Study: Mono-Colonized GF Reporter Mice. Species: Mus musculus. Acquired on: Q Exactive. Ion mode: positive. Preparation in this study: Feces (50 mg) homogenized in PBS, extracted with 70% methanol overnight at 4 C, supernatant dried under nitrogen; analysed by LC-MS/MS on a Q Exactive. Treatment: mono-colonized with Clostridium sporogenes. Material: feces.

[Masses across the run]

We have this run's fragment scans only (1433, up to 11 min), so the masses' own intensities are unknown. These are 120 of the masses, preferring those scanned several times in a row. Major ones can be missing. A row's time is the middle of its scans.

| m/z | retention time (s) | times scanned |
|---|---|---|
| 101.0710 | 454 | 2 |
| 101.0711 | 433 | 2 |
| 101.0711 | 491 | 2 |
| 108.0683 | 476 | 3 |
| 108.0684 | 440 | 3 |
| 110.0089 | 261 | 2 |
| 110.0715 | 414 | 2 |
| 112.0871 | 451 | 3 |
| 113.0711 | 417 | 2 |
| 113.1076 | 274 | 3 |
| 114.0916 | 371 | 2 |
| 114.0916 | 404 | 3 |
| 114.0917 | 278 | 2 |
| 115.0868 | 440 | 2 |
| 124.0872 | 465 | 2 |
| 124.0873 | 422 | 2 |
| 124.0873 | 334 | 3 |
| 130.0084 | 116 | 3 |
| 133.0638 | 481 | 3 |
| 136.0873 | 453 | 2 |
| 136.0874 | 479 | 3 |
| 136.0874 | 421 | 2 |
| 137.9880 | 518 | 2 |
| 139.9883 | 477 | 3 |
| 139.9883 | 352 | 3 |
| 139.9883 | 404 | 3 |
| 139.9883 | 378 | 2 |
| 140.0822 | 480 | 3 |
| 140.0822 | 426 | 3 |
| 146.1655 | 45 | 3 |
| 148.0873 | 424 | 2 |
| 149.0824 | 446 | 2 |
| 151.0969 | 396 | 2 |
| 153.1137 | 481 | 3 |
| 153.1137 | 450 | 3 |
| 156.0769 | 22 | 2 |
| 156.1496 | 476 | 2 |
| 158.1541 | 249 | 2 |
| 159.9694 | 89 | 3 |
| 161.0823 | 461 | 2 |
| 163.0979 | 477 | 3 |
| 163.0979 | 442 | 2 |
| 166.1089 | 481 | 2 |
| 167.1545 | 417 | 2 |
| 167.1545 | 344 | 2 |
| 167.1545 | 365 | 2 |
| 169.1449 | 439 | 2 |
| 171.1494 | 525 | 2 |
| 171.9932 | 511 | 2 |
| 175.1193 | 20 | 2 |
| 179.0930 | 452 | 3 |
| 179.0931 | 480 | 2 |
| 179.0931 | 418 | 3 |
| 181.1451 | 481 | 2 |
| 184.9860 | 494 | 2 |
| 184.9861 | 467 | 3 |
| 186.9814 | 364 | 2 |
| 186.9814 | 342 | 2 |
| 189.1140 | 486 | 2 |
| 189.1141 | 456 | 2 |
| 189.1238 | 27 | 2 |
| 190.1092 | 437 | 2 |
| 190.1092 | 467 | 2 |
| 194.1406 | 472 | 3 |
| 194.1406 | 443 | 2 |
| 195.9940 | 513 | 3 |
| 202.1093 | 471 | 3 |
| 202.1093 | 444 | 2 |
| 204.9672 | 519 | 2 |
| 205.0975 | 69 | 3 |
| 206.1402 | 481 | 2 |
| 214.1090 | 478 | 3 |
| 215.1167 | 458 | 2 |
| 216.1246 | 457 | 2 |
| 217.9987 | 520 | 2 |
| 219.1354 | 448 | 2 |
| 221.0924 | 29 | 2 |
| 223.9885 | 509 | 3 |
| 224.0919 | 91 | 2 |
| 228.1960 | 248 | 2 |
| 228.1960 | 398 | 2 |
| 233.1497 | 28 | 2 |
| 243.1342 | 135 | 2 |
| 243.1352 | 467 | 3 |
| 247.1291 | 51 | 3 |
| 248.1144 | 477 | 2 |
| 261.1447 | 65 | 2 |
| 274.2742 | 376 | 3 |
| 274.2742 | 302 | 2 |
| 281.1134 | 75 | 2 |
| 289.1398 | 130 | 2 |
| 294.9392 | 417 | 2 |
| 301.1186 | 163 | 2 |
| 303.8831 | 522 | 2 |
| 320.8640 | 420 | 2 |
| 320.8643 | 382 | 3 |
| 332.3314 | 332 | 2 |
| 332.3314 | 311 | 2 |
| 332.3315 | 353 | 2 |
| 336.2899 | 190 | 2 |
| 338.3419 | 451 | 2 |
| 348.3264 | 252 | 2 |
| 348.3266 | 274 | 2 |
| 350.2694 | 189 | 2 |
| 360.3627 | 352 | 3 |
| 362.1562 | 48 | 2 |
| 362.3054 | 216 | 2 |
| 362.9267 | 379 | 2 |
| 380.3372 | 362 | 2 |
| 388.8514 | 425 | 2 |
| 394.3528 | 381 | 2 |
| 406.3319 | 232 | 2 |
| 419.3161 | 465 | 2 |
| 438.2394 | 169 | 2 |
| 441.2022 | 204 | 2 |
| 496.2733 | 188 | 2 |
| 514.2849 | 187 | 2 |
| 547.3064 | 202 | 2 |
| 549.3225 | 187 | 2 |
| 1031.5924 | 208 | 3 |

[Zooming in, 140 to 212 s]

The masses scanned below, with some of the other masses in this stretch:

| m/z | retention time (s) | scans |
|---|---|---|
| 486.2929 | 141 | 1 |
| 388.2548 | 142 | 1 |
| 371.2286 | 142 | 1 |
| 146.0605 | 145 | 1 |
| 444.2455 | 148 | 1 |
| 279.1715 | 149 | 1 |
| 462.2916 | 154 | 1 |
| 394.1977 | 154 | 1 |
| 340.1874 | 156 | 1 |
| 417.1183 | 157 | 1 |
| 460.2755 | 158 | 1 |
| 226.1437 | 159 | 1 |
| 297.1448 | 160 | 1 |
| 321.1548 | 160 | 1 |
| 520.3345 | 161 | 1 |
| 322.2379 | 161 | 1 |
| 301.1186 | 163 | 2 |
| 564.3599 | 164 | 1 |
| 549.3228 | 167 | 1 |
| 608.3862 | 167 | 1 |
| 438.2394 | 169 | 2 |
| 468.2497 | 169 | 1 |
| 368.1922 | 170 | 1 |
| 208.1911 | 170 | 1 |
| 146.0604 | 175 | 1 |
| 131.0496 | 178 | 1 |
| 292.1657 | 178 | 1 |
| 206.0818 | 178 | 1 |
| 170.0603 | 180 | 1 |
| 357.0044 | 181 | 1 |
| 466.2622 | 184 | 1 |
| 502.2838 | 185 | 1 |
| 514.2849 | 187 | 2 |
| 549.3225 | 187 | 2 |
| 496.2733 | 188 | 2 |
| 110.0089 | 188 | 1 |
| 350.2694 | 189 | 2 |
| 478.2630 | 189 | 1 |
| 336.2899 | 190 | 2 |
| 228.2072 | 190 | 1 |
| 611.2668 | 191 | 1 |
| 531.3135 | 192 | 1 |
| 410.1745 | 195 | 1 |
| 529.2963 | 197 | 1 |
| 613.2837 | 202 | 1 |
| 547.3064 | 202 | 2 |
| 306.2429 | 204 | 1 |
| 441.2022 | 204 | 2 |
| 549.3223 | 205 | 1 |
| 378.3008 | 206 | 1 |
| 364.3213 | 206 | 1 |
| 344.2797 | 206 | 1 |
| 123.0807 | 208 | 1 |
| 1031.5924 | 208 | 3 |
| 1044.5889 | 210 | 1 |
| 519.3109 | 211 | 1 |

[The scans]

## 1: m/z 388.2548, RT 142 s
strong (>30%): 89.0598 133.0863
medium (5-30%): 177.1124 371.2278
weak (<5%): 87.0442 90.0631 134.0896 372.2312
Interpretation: Octaethylene glycol, OCCOCCOCCOCCOCCOCCOCCOCCO; C16H34O9, [M+NH4]+. No standard was run.
Structure candidates for C16H34O9 [M+NH4]+, most likely first:
- Octaethylene glycol, OCCOCCOCCOCCOCCOCCOCCOCCO 0.90
- other 0.10
Assigned peaks:
- m/z 371.2278 C16H35O9+
- m/z 177.1124 C8H17O4+
- m/z 133.0863 C6H13O3+
- m/z 89.0598 C4H9O2+

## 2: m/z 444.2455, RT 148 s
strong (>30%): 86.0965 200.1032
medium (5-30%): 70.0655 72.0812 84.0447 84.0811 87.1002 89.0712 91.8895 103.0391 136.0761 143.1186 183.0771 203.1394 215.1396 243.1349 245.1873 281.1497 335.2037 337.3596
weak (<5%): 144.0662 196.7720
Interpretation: Ranked ion formulas (unconfirmed): C19H34N5O7+ 0.25. Fragments with one fitting formula: 143.1186 C7H15N2O+, 136.0761 C8H10NO+, 103.0391 C4H7O3+, 89.0712 C3H9N2O+, 86.0965 C5H12N+, 84.0811 C5H10N+, 84.0447 C4H6NO+, 72.0812 C4H10N+, 70.0655 C4H8N+.

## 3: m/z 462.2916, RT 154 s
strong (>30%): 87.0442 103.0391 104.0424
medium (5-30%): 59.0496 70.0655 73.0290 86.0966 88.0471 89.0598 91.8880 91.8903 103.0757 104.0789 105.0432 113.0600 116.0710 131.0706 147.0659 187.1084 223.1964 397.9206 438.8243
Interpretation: Ion formula probably C19H44NO11+. The call may need more than this one scan.
Assigned peaks:
- m/z 147.0659 C6H11O4+
- m/z 131.0706 C6H11O3+
- m/z 113.0600 C6H9O2+
- m/z 103.0757 C5H11O2+
- m/z 103.0391 C4H7O3+
- m/z 89.0598 C4H9O2+
- m/z 87.0442 C4H7O2+
- m/z 73.0290 C3H5O2+
- m/z 59.0496 C3H7O+

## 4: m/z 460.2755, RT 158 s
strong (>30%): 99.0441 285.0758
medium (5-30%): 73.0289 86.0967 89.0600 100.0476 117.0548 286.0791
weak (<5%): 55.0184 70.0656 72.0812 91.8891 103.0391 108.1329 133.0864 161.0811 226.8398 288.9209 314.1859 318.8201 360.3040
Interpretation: C19H42NO11+; most likely C19H38O11 as [M+NH4]+. No structure assigned. Some main peaks are unassigned, so the spectrum may be mixed.

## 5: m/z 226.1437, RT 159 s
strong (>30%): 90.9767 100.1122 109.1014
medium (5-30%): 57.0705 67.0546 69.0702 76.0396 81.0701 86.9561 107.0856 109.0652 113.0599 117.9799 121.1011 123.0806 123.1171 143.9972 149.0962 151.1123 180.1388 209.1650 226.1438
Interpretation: C12H20NO3+; most likely C12H19NO3 as [M+H]+. No structure assigned. Class: Carboxylic acids and derivatives.
Assigned peaks:
- m/z 226.1438 C12H20NO3+ (precursor)
- m/z 180.1388 C11H18NO+
- m/z 151.1123 C10H15O+
- m/z 149.0962 C10H13O+
- m/z 123.1171 C9H15+
- m/z 123.0806 C8H11O+
- m/z 121.1011 C9H13+
- m/z 113.0599 C6H9O2+
- m/z 109.1014 C8H13+
- m/z 109.0652 C7H9O+
- m/z 107.0856 C8H11+
- m/z 100.1122 C6H14N+
- m/z 81.0701 C6H9+
- m/z 76.0396 C2H6NO2+
- m/z 69.0702 C5H9+
- m/z 67.0546 C5H7+
- m/z 57.0705 C4H9+

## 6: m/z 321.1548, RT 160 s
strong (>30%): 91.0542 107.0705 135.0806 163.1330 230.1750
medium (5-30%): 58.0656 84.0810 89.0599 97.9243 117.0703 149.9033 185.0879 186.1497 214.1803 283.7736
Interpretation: Fragments with one fitting formula: 163.1330 C8H19O3+, 117.0703 C9H9+, 107.0705 C4H11O3+, 91.0542 C7H7+, 89.0599 C4H9O2+, 84.0810 C5H10N+, 58.0656 C3H8N+.

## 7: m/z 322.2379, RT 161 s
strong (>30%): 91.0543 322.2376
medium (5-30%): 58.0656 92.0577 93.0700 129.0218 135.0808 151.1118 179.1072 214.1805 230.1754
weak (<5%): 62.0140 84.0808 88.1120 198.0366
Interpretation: Ion formula C19H32NO3+; adduct and structure open.
Structure candidates for C19H32NO3 [M]+, most likely first:
- C[N+](C)(CCCCCCCCC(O)C(=O)O)Cc1ccccc1 (in silico) 0.17
- other 0.83
Assigned peaks:
- m/z 322.2376 C19H32NO3+ (precursor)
- m/z 230.1754 C12H24NO3+
- m/z 214.1805 C12H24NO2+
- m/z 179.1072 C11H15O2+
- m/z 151.1118 C10H15O+
- m/z 135.0808 C9H11O+
- m/z 93.0700 C7H9+
- m/z 91.0543 C7H7+
- m/z 88.1120 C5H14N+
- m/z 84.0808 C5H10N+
- m/z 58.0656 C3H8N+

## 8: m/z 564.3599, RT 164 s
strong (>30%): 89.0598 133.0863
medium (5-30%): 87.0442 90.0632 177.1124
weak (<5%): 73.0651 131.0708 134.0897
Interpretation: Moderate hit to dodecaethylene glycol, OCCOCCOCCOCCOCCOCCOCCOCCOCCOCCOCCOCCO; C24H50O13 as [M+NH4]+. The formula is firmer than the structure.
Assigned peaks:
- m/z 177.1124 C8H17O4+
- m/z 133.0863 C6H13O3+
- m/z 131.0708 C6H11O3+
- m/z 89.0598 C4H9O2+
- m/z 87.0442 C4H7O2+
- m/z 73.0651 C4H9O+

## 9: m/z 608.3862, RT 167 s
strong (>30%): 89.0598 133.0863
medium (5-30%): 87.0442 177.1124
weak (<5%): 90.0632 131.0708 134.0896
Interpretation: Formula C26H54O14, ion [M+NH4]+. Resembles HO-PEG13-OH (OCCOCCOCCOCCOCCOCCOCCOCCOCCOCCOCCOCCOCCO) but not peak for peak; possibly an isomer.
Assigned peaks:
- m/z 177.1124 C8H17O4+
- m/z 133.0863 C6H13O3+
- m/z 89.0598 C4H9O2+
- m/z 87.0442 C4H7O2+

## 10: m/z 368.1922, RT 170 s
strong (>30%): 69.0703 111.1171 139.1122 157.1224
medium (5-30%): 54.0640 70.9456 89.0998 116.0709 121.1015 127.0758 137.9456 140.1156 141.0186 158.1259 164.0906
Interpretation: C15H30NO9+; most likely C15H26O9 as [M+NH4]+. No structure assigned.
Assigned peaks:
- m/z 157.1224 C9H17O2+
- m/z 141.0186 C6H5O4+
- m/z 139.1122 C9H15O+
- m/z 127.0758 C7H11O2+
- m/z 121.1015 C9H13+
- m/z 111.1171 C8H15+
- m/z 69.0703 C5H9+

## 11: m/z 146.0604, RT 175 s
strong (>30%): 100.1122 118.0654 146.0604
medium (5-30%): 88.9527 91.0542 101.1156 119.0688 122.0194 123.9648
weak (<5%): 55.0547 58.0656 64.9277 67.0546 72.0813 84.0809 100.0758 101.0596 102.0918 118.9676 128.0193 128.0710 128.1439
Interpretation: Ion formula C9H8NO+; adduct and structure open. Class: Indoles and derivatives.
Assigned peaks:
- m/z 146.0604 C9H8NO+ (precursor)
- m/z 118.0654 C8H8N+
- m/z 91.0542 C7H7+

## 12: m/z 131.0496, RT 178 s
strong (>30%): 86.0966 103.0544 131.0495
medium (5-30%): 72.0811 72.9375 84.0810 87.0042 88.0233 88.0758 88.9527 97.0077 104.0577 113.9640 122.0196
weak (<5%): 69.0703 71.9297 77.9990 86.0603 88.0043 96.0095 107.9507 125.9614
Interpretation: Precursor loses CO to 103.0544. Fragments with one fitting formula: 103.0544 C8H7+, 84.0810 C5H10N+.

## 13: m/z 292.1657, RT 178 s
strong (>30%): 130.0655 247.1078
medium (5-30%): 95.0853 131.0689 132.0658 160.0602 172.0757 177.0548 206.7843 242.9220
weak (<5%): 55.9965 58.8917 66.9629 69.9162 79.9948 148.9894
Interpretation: C15H22N3O3+; most likely C15H18N2O3 as [M+NH4]+. No structure assigned.
Assigned peaks:
- m/z 247.1078 C13H15N2O3+
- m/z 177.0548 C10H9O3+
- m/z 172.0757 C11H10NO+
- m/z 132.0658 C5H10NO3+
- m/z 130.0655 C9H8N+
- m/z 95.0853 C7H11+

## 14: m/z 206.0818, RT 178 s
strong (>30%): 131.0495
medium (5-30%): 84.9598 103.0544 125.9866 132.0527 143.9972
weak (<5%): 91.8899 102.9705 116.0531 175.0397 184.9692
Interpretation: Ion formula C11H12NO3+; adduct and structure open.
Assigned peaks:
- m/z 131.0495 C9H7O+
- m/z 103.0544 C8H7+

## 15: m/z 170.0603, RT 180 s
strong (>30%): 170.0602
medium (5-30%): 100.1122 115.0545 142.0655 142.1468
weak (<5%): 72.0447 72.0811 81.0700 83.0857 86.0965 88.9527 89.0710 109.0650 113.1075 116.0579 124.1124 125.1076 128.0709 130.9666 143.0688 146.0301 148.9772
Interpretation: Ion formula probably C11H8NO+. A better scan would help confirm this.

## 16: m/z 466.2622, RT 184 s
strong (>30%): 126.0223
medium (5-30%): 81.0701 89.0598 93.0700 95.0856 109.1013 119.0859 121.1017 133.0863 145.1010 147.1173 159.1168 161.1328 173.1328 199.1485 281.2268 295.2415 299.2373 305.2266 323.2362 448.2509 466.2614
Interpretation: Ion formula C25H40NO5S+; adduct and structure open. Class: Steroids and steroid derivatives.
Assigned peaks:
- m/z 466.2614 C25H40NO5S+ (precursor)
- m/z 448.2509 C25H38NO4S+
- m/z 323.2362 C23H31O+
- m/z 305.2266 C23H29+
- m/z 299.2373 C21H31O+
- m/z 295.2415 C22H31+
- m/z 281.2268 C21H29+
- m/z 199.1485 C15H19+
- m/z 173.1328 C13H17+
- m/z 161.1328 C12H17+
- m/z 159.1168 C12H15+
- m/z 147.1173 C11H15+
- m/z 145.1010 C11H13+
- m/z 126.0223 C2H8NO3S+
- m/z 121.1017 C9H13+
- m/z 119.0859 C9H11+
- m/z 109.1013 C8H13+
- m/z 95.0856 C7H11+
- m/z 93.0700 C7H9+
- m/z 81.0701 C6H9+

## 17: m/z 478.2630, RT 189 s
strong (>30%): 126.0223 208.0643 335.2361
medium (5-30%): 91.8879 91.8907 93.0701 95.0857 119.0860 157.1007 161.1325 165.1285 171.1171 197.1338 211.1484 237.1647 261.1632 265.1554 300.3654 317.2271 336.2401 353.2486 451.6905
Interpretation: Ion formula C26H40NO5S+; adduct and structure open.
Assigned peaks:
- m/z 353.2486 C24H33O2+
- m/z 335.2361 C24H31O+
- m/z 317.2271 C24H29+
- m/z 261.1632 C20H21+
- m/z 237.1647 C18H21+
- m/z 211.1484 C16H19+
- m/z 208.0643 C7H14NO4S+
- m/z 171.1171 C13H15+
- m/z 165.1285 C11H17O+
- m/z 161.1325 C12H17+
- m/z 157.1007 C12H13+
- m/z 126.0223 C2H8NO3S+
- m/z 119.0860 C9H11+
- m/z 95.0857 C7H11+
- m/z 93.0701 C7H9+

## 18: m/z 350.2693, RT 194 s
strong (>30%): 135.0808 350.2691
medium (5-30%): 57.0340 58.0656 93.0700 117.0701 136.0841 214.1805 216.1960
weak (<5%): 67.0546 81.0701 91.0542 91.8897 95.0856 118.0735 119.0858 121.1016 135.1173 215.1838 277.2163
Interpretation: Ion formula C21H36NO3+; adduct and structure open.
Assigned peaks:
- m/z 350.2691 C21H36NO3+ (precursor)
- m/z 216.1960 C12H26NO2+
- m/z 214.1805 C12H24NO2+
- m/z 135.0808 C9H11O+
- m/z 117.0701 C9H9+
- m/z 93.0700 C7H9+
- m/z 58.0656 C3H8N+
- m/z 57.0340 C3H5O+

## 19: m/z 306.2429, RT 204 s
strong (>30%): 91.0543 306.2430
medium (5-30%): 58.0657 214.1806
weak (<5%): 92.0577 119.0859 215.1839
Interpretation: Ion formula C19H32NO2+; adduct and structure open.
Assigned peaks:
- m/z 306.2430 C19H32NO2+ (precursor)
- m/z 214.1806 C12H24NO2+
- m/z 119.0859 C9H11+
- m/z 91.0543 C7H7+
- m/z 58.0657 C3H8N+

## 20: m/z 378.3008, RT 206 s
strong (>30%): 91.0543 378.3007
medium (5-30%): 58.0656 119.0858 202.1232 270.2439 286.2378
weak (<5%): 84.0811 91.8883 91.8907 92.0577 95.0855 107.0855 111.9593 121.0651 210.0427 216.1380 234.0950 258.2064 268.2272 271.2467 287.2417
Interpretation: Ion formula C23H40NO3+; adduct and structure open.
Assigned peaks:
- m/z 378.3007 C23H40NO3+ (precursor)
- m/z 286.2378 C16H32NO3+
- m/z 270.2439 C16H32NO2+
- m/z 268.2272 C16H30NO2+
- m/z 258.2064 C14H28NO3+
- m/z 202.1232 C13H16NO+
- m/z 121.0651 C8H9O+
- m/z 119.0858 C9H11+
- m/z 95.0855 C7H11+
- m/z 91.0543 C7H7+
- m/z 58.0656 C3H8N+

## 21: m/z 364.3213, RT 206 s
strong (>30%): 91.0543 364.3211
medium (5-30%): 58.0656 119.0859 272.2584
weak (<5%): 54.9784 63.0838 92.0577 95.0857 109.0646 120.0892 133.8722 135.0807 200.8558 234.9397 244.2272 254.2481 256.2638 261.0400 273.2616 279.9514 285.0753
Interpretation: C23H42NO2+; most likely C23H42NO2 as [M]+. No structure assigned. Class: Benzene and substituted derivatives.
Structure candidates for C23H42NO2 [M]+, most likely first:
- benzoxonium chloride, CCCCCCCCCCCC[N+](CCO)(CCO)Cc1ccccc1 0.21
- C[N+](C)(CCCCCCCCCCCCC(O)CO)Cc1ccccc1 (in silico) 0.14
- other 0.65
Assigned peaks:
- m/z 364.3211 C23H42NO2+ (precursor)
- m/z 272.2584 C16H34NO2+
- m/z 256.2638 C16H34NO+
- m/z 254.2481 C16H32NO+
- m/z 244.2272 C14H30NO2+
- m/z 135.0807 C9H11O+
- m/z 119.0859 C9H11+
- m/z 109.0646 C7H9O+
- m/z 95.0857 C7H11+
- m/z 91.0543 C7H7+
- m/z 58.0656 C3H8N+

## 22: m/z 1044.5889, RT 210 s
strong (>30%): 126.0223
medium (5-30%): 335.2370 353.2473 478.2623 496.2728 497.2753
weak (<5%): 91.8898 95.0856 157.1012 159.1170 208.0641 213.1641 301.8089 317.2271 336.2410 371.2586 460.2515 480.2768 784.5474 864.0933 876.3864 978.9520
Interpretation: C52H90N3O14S2+; most likely C26H43NO7S as [2M+NH4]+. No structure assigned. Another ion of the same compound would help confirm this.
Assigned peaks:
- m/z 208.0641 C7H14NO4S+
- m/z 126.0223 C2H8NO3S+

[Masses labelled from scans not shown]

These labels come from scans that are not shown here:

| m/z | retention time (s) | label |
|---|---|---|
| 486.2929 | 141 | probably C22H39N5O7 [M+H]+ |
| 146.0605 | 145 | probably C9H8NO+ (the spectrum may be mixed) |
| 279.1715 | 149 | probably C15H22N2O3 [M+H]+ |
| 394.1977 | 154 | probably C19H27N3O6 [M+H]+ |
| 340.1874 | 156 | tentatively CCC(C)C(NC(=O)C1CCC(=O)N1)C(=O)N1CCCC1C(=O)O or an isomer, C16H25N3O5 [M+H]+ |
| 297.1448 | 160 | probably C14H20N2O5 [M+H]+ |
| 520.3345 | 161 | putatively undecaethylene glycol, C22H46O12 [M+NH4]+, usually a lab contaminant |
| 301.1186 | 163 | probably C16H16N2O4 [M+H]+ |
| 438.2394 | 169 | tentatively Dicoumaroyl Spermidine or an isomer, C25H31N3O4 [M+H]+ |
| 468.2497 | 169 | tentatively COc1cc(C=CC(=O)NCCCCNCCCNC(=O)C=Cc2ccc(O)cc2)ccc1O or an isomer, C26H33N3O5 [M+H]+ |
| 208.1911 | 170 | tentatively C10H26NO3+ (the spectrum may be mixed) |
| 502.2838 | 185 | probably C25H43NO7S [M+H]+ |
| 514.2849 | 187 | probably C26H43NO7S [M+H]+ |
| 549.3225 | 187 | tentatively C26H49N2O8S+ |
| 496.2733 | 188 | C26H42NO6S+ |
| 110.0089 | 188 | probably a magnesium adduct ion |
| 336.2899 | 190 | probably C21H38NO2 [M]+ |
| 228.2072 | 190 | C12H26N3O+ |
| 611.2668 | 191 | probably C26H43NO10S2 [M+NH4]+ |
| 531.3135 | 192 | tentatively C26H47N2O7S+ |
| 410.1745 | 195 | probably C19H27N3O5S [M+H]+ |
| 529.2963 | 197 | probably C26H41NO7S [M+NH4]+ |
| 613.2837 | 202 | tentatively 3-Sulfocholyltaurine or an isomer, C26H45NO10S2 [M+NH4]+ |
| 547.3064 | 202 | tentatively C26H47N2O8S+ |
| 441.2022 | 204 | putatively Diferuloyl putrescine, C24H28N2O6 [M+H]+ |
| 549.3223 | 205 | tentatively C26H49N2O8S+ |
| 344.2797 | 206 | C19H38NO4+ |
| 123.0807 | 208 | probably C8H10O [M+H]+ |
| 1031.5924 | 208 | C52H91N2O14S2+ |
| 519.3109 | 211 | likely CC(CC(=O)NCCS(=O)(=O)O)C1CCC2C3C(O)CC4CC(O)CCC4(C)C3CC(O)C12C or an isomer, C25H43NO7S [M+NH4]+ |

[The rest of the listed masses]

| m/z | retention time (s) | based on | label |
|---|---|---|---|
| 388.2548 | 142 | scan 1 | Octaethylene glycol, C16H34O9 [M+NH4]+, usually a lab contaminant |
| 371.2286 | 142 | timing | probably [M+H]+ of the molecule that gives 388.2548 (Octaethylene glycol), usually a lab contaminant |
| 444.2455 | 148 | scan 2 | unknown |
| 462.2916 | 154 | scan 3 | tentatively C19H44NO11+ |
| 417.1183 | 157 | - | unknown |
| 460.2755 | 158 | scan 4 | probably C19H38O11 [M+NH4]+ (the spectrum may be mixed) |
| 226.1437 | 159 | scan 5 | probably C12H19NO3 [M+H]+ |
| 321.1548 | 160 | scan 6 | unknown |
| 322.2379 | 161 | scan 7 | C19H32NO3+ |
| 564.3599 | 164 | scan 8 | tentatively dodecaethylene glycol or an isomer, C24H50O13 [M+NH4]+, usually a lab contaminant |
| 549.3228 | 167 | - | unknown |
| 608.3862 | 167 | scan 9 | tentatively HO-PEG13-OH or an isomer, C26H54O14 [M+NH4]+, usually a lab contaminant |
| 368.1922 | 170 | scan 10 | probably C15H26O9 [M+NH4]+ |
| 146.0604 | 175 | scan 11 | C9H8NO+ |
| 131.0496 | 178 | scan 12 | unknown |
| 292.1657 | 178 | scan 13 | probably C15H18N2O3 [M+NH4]+ |
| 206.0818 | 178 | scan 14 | C11H12NO3+ |
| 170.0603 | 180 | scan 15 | tentatively C11H8NO+ |
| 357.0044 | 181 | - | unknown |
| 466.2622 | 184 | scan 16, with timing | probably [M+H-2H2O]+ of the molecule that gives 502.2838 (C25H43NO7S) |
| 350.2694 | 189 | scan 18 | C21H36NO3+ |
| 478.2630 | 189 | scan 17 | C26H40NO5S+ |
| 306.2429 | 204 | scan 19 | C19H32NO2+ |
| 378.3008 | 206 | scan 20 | C23H40NO3+ |
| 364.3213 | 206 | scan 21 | probably C23H42NO2 [M]+ |
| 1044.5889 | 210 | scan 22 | probably C26H43NO7S [2M+NH4]+ |

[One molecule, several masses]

- At 142 s, 2 masses probably come from one molecule, Octaethylene glycol (C16H34O9), usually a lab contaminant: 388.2548 [M+NH4]+ and 371.2286 [M+H]+.
- At 185 s, 2 masses probably come from one molecule, C25H43NO7S: 502.2838 [M+H]+ and 466.2622 [M+H-2H2O]+.